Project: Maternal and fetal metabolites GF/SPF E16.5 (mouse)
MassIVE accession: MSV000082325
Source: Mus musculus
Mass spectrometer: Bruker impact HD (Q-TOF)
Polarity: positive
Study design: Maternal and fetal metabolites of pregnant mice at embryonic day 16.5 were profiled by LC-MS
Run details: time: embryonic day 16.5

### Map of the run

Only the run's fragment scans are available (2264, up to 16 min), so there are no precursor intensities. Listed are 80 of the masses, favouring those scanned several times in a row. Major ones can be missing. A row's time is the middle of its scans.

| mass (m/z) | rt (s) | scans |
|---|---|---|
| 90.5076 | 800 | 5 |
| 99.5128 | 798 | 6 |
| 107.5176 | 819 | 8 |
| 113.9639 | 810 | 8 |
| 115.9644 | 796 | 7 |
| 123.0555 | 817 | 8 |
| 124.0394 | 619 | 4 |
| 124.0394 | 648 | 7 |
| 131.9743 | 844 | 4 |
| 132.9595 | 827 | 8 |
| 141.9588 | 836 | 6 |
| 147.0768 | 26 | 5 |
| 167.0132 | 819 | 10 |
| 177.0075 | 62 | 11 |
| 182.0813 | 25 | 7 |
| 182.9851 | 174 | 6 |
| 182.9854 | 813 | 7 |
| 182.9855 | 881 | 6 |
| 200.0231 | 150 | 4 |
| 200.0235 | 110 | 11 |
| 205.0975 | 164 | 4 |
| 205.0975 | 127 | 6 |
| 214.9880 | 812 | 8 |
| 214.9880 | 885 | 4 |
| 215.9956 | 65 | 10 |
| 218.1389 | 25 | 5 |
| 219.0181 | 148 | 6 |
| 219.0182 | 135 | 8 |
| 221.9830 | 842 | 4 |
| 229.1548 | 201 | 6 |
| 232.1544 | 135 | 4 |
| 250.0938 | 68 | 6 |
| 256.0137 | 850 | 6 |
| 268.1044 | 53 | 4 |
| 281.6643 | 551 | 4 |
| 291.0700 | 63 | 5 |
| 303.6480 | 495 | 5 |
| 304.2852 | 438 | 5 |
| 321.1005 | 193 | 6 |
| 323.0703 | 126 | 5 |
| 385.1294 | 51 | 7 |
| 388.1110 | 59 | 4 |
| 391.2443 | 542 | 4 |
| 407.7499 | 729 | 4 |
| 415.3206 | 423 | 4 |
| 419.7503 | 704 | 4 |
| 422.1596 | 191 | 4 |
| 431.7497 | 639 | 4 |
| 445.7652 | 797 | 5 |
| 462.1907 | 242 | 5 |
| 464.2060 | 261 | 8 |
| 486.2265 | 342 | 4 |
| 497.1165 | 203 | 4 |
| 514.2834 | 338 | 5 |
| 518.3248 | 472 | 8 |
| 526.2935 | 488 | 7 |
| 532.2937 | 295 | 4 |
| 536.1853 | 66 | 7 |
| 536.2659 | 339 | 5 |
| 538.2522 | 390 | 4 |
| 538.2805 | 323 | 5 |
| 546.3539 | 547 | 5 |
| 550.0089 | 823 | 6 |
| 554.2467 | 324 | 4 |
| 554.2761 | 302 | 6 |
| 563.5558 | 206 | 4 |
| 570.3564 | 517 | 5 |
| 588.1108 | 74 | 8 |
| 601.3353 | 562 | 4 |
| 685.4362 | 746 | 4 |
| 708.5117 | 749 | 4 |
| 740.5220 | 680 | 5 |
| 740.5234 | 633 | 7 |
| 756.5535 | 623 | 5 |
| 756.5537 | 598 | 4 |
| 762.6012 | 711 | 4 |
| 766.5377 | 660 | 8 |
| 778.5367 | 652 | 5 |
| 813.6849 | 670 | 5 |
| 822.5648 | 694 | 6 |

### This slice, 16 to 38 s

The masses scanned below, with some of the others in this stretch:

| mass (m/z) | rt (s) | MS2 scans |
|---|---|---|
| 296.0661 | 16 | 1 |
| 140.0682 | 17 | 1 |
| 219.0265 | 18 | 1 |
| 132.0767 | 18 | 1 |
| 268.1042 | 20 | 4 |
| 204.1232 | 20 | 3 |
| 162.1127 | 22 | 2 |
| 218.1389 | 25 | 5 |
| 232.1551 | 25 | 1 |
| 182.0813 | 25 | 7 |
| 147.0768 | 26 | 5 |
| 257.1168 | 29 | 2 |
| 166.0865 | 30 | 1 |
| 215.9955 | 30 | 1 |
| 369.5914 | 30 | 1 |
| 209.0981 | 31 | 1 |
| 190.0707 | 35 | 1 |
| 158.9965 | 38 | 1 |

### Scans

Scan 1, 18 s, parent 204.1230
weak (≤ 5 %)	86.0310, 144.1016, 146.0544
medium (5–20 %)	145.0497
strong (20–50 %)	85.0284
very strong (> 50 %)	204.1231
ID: Ion formula C9H18NO4+; adduct and structure open. Confidence 1.00. Likely class: Carboxylic acids and derivatives.
Annotated peaks:
204.1231: precursor
145.0497: C6H9O4+ (loss of C3H9N)
144.1016: C7H14NO2+ (loss of C2H4O2)
85.0284: C4H5O2+ (loss of C5H13NO2)

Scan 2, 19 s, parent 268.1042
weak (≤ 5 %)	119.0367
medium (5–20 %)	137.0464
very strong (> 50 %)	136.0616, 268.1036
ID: [M+H]+ of C10H13N5O4, probably Adenosine, Nc1ncnc2c1ncn2C1OC(CO)C(O)C1O. Confidence 0.84. Likely class: Purine nucleosides.
Possible structures for C10H13N5O4 [M+H]+ (probability):
Adenosine, Nc1ncnc2c1ncn2C1OC(CO)C(O)C1O 84%
other 16%
Annotated peaks:
268.1036: precursor
137.0464: C5H5N4O+ (loss of C5H9NO3)
136.0616: C5H6N5+ protonated adenine

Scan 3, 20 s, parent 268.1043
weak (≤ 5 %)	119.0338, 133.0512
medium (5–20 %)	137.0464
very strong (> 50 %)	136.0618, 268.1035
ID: [M+H]+ of C10H13N5O4, probably Adenosine, Nc1ncnc2c1ncn2C1OC(CO)C(O)C1O. Confidence 0.84. Likely class: Purine nucleosides.
Possible structures for C10H13N5O4 [M+H]+ (probability):
Adenosine, Nc1ncnc2c1ncn2C1OC(CO)C(O)C1O 84%
other 16%
Annotated peaks:
268.1035: precursor
137.0464: C5H5N4O+ (loss of C5H9NO3)
136.0618: C5H6N5+ protonated adenine

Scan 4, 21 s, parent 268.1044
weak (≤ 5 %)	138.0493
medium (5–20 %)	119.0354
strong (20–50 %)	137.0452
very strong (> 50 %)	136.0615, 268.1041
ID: [M+H]+ of C10H13N5O4, probably Adenosine, Nc1ncnc2c1ncn2C1OC(CO)C(O)C1O. Confidence 0.84. Likely class: Purine nucleosides.
Possible structures for C10H13N5O4 [M+H]+ (probability):
Adenosine, Nc1ncnc2c1ncn2C1OC(CO)C(O)C1O 84%
other 16%
Annotated peaks:
268.1041: precursor
137.0452: C5H5N4O+ (loss of C5H9NO3)
136.0615: C5H6N5+ protonated adenine
119.0354: C5H3N4+ (loss of C5H11NO4)

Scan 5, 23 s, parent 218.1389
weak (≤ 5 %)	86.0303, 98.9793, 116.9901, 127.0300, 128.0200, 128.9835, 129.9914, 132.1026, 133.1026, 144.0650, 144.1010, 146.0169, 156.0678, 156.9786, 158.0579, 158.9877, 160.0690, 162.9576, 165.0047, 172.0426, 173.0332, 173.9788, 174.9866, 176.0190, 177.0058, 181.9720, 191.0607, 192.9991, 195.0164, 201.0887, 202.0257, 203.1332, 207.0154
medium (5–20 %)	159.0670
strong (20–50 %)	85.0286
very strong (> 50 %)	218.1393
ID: Ion formula C10H20NO4+; adduct and structure open. Confidence 1.00.
Annotated peaks:
218.1393: precursor
144.1010: C7H14NO2+ (loss of C3H6O2)
132.1026: C6H14NO2+ (loss of C4H6O2)
85.0286: C4H5O2+ (loss of C6H15NO2)

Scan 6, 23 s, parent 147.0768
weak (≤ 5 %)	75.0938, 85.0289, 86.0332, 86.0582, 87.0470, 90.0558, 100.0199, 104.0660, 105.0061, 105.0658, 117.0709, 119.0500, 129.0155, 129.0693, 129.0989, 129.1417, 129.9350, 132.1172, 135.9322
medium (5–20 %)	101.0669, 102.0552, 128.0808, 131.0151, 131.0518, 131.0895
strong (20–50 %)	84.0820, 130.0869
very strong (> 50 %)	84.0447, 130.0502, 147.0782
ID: Neutral losses: NH3 to 130.0502, CH3NO to 102.0552. Fragments with one fitting formula: 130.0502 C5H8NO3+, 102.0552 C4H8NO2+, 84.0447 C4H6NO+. Commonly read as 84.0447 (glutamate or glutamine fragment), though other structures fit. Formula: undetermined. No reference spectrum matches.

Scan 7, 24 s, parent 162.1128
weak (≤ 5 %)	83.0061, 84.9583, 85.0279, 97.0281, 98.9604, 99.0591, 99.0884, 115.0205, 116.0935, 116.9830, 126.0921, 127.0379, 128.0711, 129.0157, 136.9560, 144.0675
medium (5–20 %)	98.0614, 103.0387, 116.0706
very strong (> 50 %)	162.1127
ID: Ion formula C7H16NO3+; adduct and structure open.

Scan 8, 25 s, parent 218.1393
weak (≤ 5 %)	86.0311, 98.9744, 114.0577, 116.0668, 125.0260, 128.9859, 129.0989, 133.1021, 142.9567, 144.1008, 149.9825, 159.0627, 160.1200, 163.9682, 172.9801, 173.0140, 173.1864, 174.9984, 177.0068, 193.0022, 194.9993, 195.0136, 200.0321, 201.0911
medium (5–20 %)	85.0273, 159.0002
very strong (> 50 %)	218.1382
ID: Tentative composition C10H20NO4+.

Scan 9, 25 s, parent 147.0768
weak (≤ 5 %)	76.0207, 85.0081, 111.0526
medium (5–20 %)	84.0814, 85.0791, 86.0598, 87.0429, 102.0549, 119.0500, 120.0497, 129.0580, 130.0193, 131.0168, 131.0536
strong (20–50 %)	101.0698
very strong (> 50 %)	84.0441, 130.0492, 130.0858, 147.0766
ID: Tentative composition C5H11N2O3+. This ion alone may not settle the call. Confidence 0.62.
Annotated peaks:
147.0766: precursor
130.0492: C5H8NO3+ (loss of NH3)
102.0549: C4H8NO2+ (loss of CH3NO)
86.0598: C4H8NO+ (loss of CH3NO2)
84.0441: C4H6NO+ (loss of CH5NO2)

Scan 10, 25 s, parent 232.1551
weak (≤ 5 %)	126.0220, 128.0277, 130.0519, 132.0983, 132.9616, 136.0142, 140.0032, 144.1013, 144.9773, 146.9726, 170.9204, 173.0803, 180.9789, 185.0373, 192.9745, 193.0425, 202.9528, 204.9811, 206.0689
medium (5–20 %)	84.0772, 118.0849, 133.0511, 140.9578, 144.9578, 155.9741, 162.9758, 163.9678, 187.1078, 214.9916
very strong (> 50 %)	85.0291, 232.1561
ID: acylcarnitine; CAR 4:0; C11H21NO4; [M+H]+. The spectrum gives chain length, not branching or attachment site.
Annotated peaks:
232.1561: precursor
144.1013: C7H14NO2+ (loss of C4H8O2)
85.0291: C4H5O2+ (loss of C7H17NO2)

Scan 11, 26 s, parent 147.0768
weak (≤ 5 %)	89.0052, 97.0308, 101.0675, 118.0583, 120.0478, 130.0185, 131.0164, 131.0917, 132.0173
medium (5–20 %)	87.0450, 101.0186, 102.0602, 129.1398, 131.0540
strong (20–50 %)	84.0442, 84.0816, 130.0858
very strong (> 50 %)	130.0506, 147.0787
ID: Neutral losses: NH3 to 130.0506. Fragments with one fitting formula: 130.0506 C5H8NO3+, 84.0816 C5H10N+, 84.0442 C4H6NO+. Commonly read as 84.0816 (lysine or pipecolate immonium), 84.0442 (glutamate or glutamine fragment), though other structures fit. Formula: undetermined. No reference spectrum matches.

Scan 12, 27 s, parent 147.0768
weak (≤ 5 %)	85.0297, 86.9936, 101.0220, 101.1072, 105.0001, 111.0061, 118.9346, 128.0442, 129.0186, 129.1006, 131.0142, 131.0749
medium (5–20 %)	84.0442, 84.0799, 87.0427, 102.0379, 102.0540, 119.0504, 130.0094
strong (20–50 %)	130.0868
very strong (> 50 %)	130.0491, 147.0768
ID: Tentative composition C5H11N2O3+. This ion alone may not settle the call. Confidence 0.69.
Annotated peaks:
147.0768: precursor
130.0491: C5H8NO3+ (loss of NH3)
84.0442: C4H6NO+ (loss of CH5NO2)

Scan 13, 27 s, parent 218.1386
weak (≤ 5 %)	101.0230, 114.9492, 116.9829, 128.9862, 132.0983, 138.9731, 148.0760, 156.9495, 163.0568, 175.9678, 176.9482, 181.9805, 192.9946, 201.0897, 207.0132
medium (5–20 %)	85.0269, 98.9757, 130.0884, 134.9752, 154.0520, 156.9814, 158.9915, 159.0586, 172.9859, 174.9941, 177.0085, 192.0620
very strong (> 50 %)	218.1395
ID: Ion formula C10H20NO4+; adduct and structure open. A better scan would help confirm this.

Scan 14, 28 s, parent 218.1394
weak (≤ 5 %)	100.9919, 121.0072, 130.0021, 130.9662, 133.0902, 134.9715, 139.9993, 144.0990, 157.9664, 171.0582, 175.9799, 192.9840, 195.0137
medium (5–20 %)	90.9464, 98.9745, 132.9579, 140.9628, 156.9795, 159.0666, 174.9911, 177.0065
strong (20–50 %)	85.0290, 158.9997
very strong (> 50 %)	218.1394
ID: Ion formula C10H20NO4+; adduct and structure open.

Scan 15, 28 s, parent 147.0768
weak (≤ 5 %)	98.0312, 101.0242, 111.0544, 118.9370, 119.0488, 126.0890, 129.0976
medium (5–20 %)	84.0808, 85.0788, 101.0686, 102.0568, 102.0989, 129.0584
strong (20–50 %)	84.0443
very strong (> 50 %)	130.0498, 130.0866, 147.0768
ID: Tentative composition C5H11N2O3+. This ion alone may not settle the call. Confidence 0.69.
Annotated peaks:
147.0768: precursor
130.0498: C5H8NO3+ (loss of NH3)
111.0544: C5H7N2O+ (loss of 2 H2O)
84.0443: C4H6NO+ (loss of CH5NO2)

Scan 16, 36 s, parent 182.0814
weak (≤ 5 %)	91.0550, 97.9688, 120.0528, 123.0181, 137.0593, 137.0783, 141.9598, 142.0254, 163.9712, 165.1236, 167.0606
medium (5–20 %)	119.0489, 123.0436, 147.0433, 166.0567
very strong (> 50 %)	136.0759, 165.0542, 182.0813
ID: Level 2: Tyrosine | C9H11NO3 | [M+H]+ | NC(Cc1ccc(O)cc1)C(=O)O. Belongs to Carboxylic acids and derivatives.
Annotated peaks:
182.0813: precursor
165.0542: C9H9O3+ (loss of NH3)
147.0433: C9H7O2+ (loss of H2O + NH3)
136.0759: C8H10NO+ (loss of CH2O2)
123.0436: C7H7O2+ (loss of C2H5NO)
119.0489: C8H7O+ (loss of CH5NO2)

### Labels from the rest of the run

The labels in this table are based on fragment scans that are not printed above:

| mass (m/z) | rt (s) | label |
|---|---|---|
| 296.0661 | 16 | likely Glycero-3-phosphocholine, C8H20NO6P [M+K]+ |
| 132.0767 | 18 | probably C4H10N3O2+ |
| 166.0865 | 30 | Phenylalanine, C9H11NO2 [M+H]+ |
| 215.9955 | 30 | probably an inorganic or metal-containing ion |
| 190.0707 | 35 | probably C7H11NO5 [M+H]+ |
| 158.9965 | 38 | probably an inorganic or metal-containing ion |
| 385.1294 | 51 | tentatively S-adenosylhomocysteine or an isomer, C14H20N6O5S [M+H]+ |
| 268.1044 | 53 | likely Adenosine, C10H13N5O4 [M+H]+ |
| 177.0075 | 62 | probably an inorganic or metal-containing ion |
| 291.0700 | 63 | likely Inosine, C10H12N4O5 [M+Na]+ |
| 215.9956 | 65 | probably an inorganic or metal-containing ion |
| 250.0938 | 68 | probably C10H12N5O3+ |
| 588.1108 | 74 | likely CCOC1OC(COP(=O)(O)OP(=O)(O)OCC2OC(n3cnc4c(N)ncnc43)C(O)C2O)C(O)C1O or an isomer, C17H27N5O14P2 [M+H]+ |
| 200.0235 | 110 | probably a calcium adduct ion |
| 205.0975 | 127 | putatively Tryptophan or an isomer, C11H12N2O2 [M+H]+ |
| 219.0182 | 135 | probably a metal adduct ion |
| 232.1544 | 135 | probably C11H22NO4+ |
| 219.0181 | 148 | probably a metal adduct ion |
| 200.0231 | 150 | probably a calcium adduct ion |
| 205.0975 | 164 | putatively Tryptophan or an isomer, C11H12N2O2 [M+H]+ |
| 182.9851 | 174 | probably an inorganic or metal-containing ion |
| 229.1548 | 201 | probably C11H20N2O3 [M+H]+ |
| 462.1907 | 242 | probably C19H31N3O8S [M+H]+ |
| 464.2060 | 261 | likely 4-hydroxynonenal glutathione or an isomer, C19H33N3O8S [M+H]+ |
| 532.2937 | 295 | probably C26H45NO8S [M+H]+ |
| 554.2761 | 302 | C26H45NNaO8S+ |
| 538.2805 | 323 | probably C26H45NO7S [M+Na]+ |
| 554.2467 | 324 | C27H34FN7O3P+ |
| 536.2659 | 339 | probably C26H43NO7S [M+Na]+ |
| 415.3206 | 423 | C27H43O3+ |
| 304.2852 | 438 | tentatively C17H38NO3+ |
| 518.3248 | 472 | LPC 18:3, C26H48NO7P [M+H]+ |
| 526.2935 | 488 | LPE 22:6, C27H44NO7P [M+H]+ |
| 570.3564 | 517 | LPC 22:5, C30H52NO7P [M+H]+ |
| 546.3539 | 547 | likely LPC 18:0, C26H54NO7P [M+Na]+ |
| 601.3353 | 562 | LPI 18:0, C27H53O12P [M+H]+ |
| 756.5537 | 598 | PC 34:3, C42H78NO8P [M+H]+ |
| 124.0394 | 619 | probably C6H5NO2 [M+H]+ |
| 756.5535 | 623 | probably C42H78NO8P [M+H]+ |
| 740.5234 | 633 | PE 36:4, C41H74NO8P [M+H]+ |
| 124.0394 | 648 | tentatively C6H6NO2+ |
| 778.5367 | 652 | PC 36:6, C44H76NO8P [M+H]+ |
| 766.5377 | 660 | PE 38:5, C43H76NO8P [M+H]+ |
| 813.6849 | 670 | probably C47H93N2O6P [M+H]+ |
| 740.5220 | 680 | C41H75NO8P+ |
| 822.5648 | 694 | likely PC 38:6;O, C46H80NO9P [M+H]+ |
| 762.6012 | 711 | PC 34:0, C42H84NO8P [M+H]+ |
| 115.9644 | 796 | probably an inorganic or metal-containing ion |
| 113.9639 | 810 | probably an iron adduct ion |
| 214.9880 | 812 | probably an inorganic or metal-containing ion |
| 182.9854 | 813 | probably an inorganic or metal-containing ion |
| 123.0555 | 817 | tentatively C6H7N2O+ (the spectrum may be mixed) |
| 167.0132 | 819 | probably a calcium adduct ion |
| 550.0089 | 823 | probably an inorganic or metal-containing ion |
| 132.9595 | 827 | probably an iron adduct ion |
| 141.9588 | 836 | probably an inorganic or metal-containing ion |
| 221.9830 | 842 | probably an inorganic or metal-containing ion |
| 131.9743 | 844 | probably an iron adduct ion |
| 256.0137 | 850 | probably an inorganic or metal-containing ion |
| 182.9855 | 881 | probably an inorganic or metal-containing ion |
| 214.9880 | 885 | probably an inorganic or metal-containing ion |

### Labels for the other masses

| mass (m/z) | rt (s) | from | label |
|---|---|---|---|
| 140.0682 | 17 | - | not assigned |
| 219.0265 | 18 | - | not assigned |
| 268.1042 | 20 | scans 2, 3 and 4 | likely Adenosine, C10H13N5O4 [M+H]+ |
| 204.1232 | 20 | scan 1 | C9H18NO4+ |
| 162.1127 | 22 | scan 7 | probably C7H16NO3+ |
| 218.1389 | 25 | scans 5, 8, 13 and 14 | C10H20NO4+ |
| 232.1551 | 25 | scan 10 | CAR 4:0, C11H21NO4 [M+H]+ |
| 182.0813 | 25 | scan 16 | putatively Tyrosine, C9H11NO3 [M+H]+ |
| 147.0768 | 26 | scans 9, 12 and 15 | tentatively C5H11N2O3+ |
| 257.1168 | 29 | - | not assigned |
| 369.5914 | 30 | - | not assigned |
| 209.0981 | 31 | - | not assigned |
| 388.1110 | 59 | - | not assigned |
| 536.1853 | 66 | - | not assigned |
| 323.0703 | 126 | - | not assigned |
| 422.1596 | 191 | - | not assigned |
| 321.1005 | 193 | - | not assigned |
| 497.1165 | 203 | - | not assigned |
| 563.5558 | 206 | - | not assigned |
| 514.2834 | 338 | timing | probably [M+H]+ of the molecule that gives 536.2659 (C26H43NO7S) |
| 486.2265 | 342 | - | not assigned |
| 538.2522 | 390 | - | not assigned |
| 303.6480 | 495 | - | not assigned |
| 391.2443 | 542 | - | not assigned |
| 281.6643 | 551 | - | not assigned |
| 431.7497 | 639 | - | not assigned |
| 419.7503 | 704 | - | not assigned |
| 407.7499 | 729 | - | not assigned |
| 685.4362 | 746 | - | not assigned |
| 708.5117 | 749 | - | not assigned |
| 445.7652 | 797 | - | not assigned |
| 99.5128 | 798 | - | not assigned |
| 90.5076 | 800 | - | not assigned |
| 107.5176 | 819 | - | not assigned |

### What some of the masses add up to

- At 339 s, 2 masses probably come from one molecule, C26H43NO7S: 536.2659 [M+Na]+ and 514.2834 [M+H]+.